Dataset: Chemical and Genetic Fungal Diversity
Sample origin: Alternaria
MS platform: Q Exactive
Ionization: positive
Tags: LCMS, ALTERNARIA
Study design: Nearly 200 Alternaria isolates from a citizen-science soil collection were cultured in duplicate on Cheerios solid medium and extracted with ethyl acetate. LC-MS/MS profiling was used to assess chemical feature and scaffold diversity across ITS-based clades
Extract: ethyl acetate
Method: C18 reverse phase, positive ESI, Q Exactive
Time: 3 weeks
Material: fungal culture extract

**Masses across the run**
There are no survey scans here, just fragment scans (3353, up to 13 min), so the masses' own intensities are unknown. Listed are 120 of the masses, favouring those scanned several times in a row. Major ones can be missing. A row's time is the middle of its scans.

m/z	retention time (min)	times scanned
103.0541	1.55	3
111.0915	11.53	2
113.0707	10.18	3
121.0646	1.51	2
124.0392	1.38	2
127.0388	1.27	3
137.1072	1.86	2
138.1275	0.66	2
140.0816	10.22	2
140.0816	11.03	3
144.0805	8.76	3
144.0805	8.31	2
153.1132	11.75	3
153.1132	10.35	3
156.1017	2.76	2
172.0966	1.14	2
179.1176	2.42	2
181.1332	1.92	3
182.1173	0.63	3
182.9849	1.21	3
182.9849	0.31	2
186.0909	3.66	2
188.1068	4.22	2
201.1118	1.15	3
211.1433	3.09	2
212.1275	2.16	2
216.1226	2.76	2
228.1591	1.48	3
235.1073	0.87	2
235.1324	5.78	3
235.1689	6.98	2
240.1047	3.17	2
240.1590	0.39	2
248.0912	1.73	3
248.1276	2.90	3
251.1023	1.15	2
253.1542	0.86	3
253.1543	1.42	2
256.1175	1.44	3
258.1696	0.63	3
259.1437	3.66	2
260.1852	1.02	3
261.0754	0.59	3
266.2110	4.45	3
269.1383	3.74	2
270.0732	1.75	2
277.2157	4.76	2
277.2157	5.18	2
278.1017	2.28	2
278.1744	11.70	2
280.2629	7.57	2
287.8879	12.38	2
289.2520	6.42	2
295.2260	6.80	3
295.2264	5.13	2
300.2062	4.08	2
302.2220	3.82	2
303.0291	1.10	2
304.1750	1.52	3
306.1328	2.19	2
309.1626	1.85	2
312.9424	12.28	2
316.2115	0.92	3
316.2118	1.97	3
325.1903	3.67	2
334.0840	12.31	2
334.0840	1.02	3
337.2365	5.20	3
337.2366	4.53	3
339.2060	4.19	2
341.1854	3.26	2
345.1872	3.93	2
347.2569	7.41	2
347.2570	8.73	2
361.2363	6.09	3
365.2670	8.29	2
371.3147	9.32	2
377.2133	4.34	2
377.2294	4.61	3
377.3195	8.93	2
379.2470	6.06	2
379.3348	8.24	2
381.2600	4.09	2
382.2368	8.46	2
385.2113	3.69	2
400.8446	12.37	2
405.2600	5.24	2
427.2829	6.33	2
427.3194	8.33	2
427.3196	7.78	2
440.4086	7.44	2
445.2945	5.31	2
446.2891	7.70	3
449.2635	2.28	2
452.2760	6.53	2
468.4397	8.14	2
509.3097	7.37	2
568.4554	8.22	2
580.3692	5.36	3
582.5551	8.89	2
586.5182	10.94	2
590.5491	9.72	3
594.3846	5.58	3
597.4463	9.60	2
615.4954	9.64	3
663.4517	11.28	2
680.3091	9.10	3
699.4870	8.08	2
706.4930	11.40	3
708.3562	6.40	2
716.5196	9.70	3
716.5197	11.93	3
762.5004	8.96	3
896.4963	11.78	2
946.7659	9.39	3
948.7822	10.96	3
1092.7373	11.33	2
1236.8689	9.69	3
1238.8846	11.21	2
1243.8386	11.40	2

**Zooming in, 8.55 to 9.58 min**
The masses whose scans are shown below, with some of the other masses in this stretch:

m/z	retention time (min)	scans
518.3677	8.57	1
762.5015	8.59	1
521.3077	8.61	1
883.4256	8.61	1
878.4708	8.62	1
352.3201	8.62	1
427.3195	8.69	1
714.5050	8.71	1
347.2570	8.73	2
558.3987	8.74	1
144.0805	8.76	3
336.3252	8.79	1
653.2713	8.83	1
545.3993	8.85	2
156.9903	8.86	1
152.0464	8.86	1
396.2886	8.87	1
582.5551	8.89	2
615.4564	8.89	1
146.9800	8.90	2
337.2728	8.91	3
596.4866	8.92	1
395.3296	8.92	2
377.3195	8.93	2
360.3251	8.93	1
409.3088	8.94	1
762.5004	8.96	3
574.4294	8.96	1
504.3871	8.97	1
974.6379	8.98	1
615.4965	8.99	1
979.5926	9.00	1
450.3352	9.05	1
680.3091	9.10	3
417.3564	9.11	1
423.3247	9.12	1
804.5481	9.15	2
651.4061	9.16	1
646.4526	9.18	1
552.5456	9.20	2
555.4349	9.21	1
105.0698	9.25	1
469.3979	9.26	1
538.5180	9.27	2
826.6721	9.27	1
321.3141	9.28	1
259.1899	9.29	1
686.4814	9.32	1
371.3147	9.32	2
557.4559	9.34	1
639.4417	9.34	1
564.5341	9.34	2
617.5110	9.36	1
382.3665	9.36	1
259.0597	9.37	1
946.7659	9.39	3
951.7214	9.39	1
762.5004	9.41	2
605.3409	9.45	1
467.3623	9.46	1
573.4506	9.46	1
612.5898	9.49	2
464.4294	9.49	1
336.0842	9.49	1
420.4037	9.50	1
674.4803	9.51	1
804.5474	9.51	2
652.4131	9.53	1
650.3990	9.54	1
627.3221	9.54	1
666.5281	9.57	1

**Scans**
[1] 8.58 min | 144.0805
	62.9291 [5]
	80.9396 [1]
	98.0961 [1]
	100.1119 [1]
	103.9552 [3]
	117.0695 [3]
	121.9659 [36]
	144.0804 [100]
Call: Likely inorganic or metal-containing ion. (p = 0.80)

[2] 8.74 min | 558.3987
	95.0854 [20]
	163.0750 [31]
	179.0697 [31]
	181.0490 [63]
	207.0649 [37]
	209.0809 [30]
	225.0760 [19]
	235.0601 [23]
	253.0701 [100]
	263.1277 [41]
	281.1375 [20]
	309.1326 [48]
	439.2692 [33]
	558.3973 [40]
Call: Ion C30H56NO8+, likely [M+NH4]+ of C30H52O8; structure open. (p = 0.91) Class: Carboxylic acids and derivatives.

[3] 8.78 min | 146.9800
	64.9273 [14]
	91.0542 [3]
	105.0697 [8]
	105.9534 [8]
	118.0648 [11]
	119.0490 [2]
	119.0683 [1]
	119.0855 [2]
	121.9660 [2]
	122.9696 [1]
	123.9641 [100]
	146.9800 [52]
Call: Likely inorganic or metal-containing ion. (p = 0.80)

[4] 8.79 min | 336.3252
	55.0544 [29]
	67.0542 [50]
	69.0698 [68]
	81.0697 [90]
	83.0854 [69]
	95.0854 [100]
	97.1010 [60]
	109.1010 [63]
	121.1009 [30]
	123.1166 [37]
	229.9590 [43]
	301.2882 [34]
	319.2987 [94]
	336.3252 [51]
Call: Ion C22H42NO+, likely [M+H]+ of C22H41NO; structure open. (p = 0.92)

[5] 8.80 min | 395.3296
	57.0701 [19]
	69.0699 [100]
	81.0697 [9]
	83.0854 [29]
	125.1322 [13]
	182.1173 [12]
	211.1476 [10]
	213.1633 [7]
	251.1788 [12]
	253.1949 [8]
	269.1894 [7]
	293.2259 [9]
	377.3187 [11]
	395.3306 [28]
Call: Ion C28H43O+, likely [M+H]+ of C28H42O; structure open. (p = 0.77). Class: Steroids and steroid derivatives.
Structure candidates, most likely first: CC(C)C(C)C=CC(C)C1CC=C2C3=C(CCC21C)C1(C)CCC(O)CC1=CC3 as [M+H]+ 0.34; Cerevisterol, CC(C)C(C)C=CC(C)C1CCC2C3=CC(O)C4(O)CC(O)CCC4(C)C3CCC21C as [M+H-2H2O]+ 0.14; something else 0.52

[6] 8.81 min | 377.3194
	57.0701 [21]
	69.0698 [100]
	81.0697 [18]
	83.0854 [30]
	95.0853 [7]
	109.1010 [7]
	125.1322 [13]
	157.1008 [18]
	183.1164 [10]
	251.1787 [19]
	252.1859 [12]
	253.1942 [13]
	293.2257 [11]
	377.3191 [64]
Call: Appears at about the same time as scan 5, and the two masses fit one molecule, C28H42O, as [M+H]+ there and [M+H-H2O]+ here. The ion is then C28H41+.

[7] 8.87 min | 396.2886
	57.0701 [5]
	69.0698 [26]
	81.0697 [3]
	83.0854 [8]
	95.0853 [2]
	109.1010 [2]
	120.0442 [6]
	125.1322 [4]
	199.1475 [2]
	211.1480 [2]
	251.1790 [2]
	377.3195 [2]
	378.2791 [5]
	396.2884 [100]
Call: The ion is C26H38NO2+. (p = 0.99)

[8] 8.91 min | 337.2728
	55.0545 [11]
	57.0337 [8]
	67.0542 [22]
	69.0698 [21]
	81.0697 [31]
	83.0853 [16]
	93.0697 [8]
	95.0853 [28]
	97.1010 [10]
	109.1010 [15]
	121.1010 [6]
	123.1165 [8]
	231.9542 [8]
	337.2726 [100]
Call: The ion is C21H37O3+. (p = 1.00)

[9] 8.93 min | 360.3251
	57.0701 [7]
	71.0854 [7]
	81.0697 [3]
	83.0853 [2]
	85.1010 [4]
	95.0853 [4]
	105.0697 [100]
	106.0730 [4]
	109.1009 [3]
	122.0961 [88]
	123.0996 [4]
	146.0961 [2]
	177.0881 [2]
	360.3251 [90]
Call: Ion C24H42NO+, likely [M+H]+ of C24H41NO; structure open. (p = 0.98) Class: Fatty Acyls.

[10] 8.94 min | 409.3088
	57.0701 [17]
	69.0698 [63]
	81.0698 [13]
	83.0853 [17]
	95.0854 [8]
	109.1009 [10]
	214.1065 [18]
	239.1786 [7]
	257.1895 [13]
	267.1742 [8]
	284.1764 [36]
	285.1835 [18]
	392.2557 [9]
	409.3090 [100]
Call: The ion is C28H41O2+. (p = 0.99)

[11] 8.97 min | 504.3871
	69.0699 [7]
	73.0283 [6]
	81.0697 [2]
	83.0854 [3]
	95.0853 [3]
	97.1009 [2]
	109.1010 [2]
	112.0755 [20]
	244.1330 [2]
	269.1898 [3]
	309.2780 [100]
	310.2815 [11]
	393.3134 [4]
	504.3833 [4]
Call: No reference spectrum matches. Candidate ion formulas, none certain: C27H54NO7+ 0.15. Low-mass fragments fit 112.0755 C6H10NO+, 73.0283 C3H5O2+, 69.0699 C5H9+.

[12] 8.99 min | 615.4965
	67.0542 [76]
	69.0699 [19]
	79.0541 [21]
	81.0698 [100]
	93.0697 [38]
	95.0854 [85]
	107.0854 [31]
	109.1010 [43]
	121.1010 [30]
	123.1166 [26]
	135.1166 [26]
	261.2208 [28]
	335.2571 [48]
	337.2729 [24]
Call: The ion is C39H67O5+. (p = 0.99) Class: Glycerolipids.

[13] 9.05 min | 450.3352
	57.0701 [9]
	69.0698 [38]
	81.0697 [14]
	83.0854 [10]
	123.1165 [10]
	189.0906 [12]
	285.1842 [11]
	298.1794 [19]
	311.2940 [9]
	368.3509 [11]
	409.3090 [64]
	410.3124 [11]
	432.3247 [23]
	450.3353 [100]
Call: Formula only (level 4): ion C30H44NO2+; adduct uncertain.

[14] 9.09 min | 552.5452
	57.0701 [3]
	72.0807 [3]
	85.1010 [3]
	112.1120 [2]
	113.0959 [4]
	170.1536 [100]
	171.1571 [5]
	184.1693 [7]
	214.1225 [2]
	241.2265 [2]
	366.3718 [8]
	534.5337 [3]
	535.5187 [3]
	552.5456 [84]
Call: Ion C34H70N3O2+, likely [M+H]+ of C34H69N3O2; structure open. (p = 0.80).
Structure candidates for C34H69N3O2 [M+H]+, most likely first: CCCCCCCCCCCCCCCCCCCC(=O)NCCCCNCCCNC(=O)CCCCCC (in silico) 0.12; something else 0.88

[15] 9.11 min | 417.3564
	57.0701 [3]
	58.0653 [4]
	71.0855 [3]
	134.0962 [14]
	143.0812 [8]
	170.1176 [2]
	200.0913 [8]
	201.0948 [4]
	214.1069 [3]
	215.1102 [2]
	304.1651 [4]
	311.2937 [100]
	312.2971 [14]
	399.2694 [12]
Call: Ion C24H49O5+, likely [M+H]+ of C24H48O5; structure open. (p = 0.94). Class: Fatty Acyls.
Structure candidates for C24H48O5 [M+H]+, most likely first: 2-[2-(2-hydroxyethoxy)ethoxy]ethyl octadecanoate, CCCCCCCCCCCCCCCCCC(=O)OCCOCCOCCO 0.35; 2-[2-(2-hydroxyethoxy)ethoxy]ethyl 16-methylheptadecanoate, CC(C)CCCCCCCCCCCCCCC(=O)OCCOCCOCCO 0.13; something else 0.52

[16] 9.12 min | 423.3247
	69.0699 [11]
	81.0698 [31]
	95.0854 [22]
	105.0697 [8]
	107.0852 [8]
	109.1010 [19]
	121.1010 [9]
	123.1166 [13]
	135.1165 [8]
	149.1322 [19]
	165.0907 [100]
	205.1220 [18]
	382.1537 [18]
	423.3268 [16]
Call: The ion is C29H43O2+. (p = 1.00) Class: Prenol lipids.

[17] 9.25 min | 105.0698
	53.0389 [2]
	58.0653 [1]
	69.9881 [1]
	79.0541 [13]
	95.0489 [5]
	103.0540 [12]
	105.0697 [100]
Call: The ion is C8H9+.

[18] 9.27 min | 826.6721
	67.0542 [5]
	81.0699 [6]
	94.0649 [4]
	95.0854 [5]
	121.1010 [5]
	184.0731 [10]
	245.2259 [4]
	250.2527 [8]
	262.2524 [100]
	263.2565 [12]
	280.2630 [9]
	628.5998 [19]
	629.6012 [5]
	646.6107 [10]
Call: Ion C48H92NO9+, likely [M+H]+ of C48H91NO9; structure open. (p = 0.99) Class: Sphingolipids.

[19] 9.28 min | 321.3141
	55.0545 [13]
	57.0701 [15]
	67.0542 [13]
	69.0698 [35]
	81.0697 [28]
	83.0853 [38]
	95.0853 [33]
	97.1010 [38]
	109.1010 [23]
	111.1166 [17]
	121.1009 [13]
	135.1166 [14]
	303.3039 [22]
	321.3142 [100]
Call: The ion is C22H41O+. (p = 1.00) Class: Fatty Acyls.

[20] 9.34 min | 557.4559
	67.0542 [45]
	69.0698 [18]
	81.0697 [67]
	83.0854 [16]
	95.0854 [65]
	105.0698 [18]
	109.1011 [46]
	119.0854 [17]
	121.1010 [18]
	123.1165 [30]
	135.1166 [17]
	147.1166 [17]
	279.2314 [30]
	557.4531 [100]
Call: The ion is C36H61O4+. (p = 1.00)

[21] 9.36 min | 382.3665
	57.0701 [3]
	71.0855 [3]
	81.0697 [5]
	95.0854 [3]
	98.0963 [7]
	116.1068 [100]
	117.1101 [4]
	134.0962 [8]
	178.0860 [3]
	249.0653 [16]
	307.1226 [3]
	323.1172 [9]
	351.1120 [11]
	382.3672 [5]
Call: Ion C24H48NO2+, likely [M+H]+ of C24H47NO2; structure open. (p = 0.79)

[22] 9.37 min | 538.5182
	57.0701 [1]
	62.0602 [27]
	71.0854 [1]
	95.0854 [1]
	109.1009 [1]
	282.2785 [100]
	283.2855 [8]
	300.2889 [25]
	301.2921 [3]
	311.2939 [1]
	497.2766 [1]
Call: Ion C34H68NO3+, likely [M+H]+ of C34H67NO3; structure open. (p = 0.96).
Structure candidates for C34H67NO3 [M+H]+, most likely first: 2-(hexadecanoylamino)ethyl hexadecanoate, CCCCCCCCCCCCCCCC(=O)NCCOC(=O)CCCCCCCCCCCCCCC 0.15; N-hexadecanoyl-N-(2-hydroxyethyl)hexadecanamide, CCCCCCCCCCCCCCCC(=O)N(CCO)C(=O)CCCCCCCCCCCCCCC 0.15; 2-(2-heptylnonanoylamino)ethyl 2-hexyldecanoate, CCCCCCCCC(CCCCCC)C(=O)OCCNC(=O)C(CCCCCCC)CCCCCCC 0.04; something else 0.66

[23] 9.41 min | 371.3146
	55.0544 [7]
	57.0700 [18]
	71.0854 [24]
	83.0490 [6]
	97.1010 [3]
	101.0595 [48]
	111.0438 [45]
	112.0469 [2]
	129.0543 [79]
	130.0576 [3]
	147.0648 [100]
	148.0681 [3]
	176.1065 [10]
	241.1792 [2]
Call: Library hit: Di(2-ethylhexyl) adipate; C22H42O4; [M+H]+; C(OC(=O)CCCCC(=O)OCC(CC)CCCC)C(CC)CCCC. Regioisomers cannot be ruled out by MS2.

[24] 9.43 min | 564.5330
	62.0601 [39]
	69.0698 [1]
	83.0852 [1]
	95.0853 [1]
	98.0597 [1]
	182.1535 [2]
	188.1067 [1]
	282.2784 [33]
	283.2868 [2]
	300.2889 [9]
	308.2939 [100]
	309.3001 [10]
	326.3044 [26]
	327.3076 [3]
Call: Ion C36H70NO3+, likely [M+H]+ of C36H69NO3; structure open. (p = 0.92). Class: Fatty Acyls.
Structure candidates for C36H69NO3 [M+H]+, most likely first: N-hexadecanoyl-N-(2-hydroxyethyl)octadec-9-enamide, CCCCCCCCC=CCCCCCCCC(=O)N(CCO)C(=O)CCCCCCCCCCCCCCC 0.19; CCCCCCCCC=CCCCCCCCC(=O)NCCOC(=O)CCCCCCCCCCCCCCC (in silico) 0.10; CCCCCCCCC=CCCCCCCCC(=O)OCCNC(=O)CCCCCCCCCCCCCCC (in silico) 0.07; something else 0.64

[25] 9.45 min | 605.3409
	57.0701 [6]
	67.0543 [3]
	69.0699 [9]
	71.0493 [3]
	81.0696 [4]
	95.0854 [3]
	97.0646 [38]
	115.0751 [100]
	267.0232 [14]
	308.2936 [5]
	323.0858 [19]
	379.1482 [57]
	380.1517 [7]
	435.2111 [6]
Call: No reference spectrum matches. Formula: undetermined. Low-mass fragments fit 115.0751 C6H11O2+, 97.0646 C6H9O+, 69.0699 C5H9+, 57.0701 C4H9+.

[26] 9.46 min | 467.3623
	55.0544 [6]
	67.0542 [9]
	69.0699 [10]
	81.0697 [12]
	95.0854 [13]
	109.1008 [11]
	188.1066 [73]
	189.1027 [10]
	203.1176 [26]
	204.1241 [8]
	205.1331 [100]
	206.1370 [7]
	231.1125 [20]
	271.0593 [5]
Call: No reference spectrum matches. Candidate ion formulas, none certain: C30H47N2O2+ 0.72. If right, neutral C30H46N2O2, [M+H]+. Low-mass fragments fit 109.1008 C8H13+, 95.0854 C7H11+, 81.0697 C6H9+, 69.0699 C5H9+, 67.0542 C5H7+.

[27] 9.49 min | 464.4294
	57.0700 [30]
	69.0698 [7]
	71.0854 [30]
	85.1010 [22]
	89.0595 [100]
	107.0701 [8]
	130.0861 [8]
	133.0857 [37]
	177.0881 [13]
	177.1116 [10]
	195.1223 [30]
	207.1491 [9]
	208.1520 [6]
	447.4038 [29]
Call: Ion C26H58NO5+, likely [M+NH4]+ of C26H54O5; structure open. (p = 0.97).
Structure candidates for C26H54O5 [M+NH4]+, most likely first: 2-[2-[2-(2-octadecoxyethoxy)ethoxy]ethoxy]ethanol, CCCCCCCCCCCCCCCCCCOCCOCCOCCOCCO 0.46; something else 0.54

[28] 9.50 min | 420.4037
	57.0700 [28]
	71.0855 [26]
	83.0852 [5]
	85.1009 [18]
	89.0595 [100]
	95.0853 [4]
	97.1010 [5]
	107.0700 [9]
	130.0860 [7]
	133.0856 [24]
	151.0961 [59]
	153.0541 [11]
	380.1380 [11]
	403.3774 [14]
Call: Ion C24H54NO4+, likely [M+NH4]+ of C24H50O4; structure open. (p = 0.98). Class: Organooxygen compounds.
Structure candidates for C24H50O4 [M+NH4]+, most likely first: 2-[2-(2-octadecoxyethoxy)ethoxy]ethanol, CCCCCCCCCCCCCCCCCCOCCOCCOCCO 0.46; CC(C)CCCCCCCCCCCCCCCOCCOCCOCCO (in silico) 0.06; something else 0.48

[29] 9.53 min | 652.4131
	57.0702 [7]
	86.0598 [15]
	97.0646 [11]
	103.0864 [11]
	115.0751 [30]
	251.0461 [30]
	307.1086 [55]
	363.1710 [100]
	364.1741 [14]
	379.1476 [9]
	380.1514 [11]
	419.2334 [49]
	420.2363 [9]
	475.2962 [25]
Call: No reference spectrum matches. Formula: undetermined. Low-mass fragments fit 115.0751 C6H11O2+, 103.0864 C4H11N2O+, 97.0646 C6H9O+, 86.0598 C4H8NO+, 57.0702 C4H9+.

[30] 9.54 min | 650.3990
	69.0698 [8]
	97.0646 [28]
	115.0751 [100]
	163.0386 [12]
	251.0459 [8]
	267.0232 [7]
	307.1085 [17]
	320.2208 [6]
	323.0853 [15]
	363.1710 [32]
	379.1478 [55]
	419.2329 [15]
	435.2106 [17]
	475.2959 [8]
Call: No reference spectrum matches. Formula: undetermined. Low-mass fragments fit 115.0751 C6H11O2+, 97.0646 C6H9O+, 69.0698 C5H9+.

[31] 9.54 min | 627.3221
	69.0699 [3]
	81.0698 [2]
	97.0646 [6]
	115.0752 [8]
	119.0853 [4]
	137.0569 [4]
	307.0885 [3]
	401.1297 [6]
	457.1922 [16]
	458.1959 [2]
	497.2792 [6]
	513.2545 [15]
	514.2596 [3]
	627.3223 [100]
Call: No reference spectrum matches. Formula: undetermined. Low-mass fragments fit 119.0853 C9H11+, 115.0752 C6H11O2+, 97.0646 C6H9O+, 81.0698 C6H9+, 69.0699 C5H9+.

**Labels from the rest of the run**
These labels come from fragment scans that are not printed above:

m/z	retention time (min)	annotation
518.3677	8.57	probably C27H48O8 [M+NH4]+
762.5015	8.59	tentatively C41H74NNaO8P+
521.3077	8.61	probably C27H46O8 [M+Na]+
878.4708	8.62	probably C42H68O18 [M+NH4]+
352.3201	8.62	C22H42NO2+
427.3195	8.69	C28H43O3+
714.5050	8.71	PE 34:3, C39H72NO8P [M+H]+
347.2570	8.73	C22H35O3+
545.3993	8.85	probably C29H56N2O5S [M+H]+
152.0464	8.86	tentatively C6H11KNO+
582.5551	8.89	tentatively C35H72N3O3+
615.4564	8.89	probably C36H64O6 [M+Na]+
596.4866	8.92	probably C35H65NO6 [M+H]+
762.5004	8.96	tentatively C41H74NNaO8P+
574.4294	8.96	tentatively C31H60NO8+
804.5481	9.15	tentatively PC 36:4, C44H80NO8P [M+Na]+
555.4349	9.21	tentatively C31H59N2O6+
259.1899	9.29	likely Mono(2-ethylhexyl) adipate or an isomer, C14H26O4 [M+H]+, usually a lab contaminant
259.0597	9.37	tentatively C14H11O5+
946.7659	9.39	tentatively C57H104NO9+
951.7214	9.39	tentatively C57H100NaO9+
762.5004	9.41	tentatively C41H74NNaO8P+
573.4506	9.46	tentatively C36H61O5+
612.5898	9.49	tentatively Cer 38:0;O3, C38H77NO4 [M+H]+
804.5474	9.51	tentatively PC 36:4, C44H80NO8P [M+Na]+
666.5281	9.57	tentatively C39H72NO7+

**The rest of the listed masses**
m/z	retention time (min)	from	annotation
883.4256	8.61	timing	probably [M+Na]+ of the molecule that gives 878.4708 (C42H68O18)
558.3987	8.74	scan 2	probably C30H52O8 [M+NH4]+
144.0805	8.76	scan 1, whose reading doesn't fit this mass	unlabelled
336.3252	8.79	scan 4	probably C22H41NO [M+H]+
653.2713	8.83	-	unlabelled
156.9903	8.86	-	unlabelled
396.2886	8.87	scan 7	C26H38NO2+
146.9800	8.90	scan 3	probably an inorganic or metal-containing ion
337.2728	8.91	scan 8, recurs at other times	C21H37O3+ (perhaps background, or a peak's tail)
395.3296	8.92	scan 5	probably C28H42O [M+H]+
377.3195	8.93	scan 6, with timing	probably [M+H-H2O]+ of the molecule that gives 395.3296 (C28H42O)
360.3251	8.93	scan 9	probably C24H41NO [M+H]+
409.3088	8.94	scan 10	C28H41O2+
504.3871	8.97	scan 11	unlabelled
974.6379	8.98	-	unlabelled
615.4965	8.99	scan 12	C39H67O5+
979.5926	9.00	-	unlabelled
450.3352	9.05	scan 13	C30H44NO2+
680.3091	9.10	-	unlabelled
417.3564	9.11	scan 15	probably C24H48O5 [M+H]+
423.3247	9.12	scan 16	C29H43O2+
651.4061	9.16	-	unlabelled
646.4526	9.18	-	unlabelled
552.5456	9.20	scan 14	probably C34H69N3O2 [M+H]+
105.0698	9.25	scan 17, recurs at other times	probably C8H9+ (perhaps background, or a peak's tail)
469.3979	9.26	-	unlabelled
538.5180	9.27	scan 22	probably C34H67NO3 [M+H]+
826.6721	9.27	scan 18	probably C48H91NO9 [M+H]+
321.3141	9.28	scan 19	C22H41O+
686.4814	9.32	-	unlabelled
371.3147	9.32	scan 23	putatively Di(2-ethylhexyl) adipate, C22H42O4 [M+H]+, usually a lab contaminant
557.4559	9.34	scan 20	C36H61O4+
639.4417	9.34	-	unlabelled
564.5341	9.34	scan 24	probably C36H69NO3 [M+H]+
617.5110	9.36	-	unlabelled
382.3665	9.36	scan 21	probably C24H47NO2 [M+H]+
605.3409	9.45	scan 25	unlabelled
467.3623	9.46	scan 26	unlabelled
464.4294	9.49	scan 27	probably C26H54O5 [M+NH4]+
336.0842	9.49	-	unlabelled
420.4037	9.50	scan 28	probably C24H50O4 [M+NH4]+
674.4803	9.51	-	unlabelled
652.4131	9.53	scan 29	unlabelled
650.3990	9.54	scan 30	unlabelled
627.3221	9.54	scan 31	unlabelled

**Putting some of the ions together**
- At 8.62 min, 2 masses probably come from one molecule, C42H68O18: 878.4708 [M+NH4]+ and 883.4256 [M+Na]+.
- At 8.92 min, 2 masses probably come from one molecule, C28H42O: 395.3296 [M+H]+ and 377.3195 [M+H-H2O]+.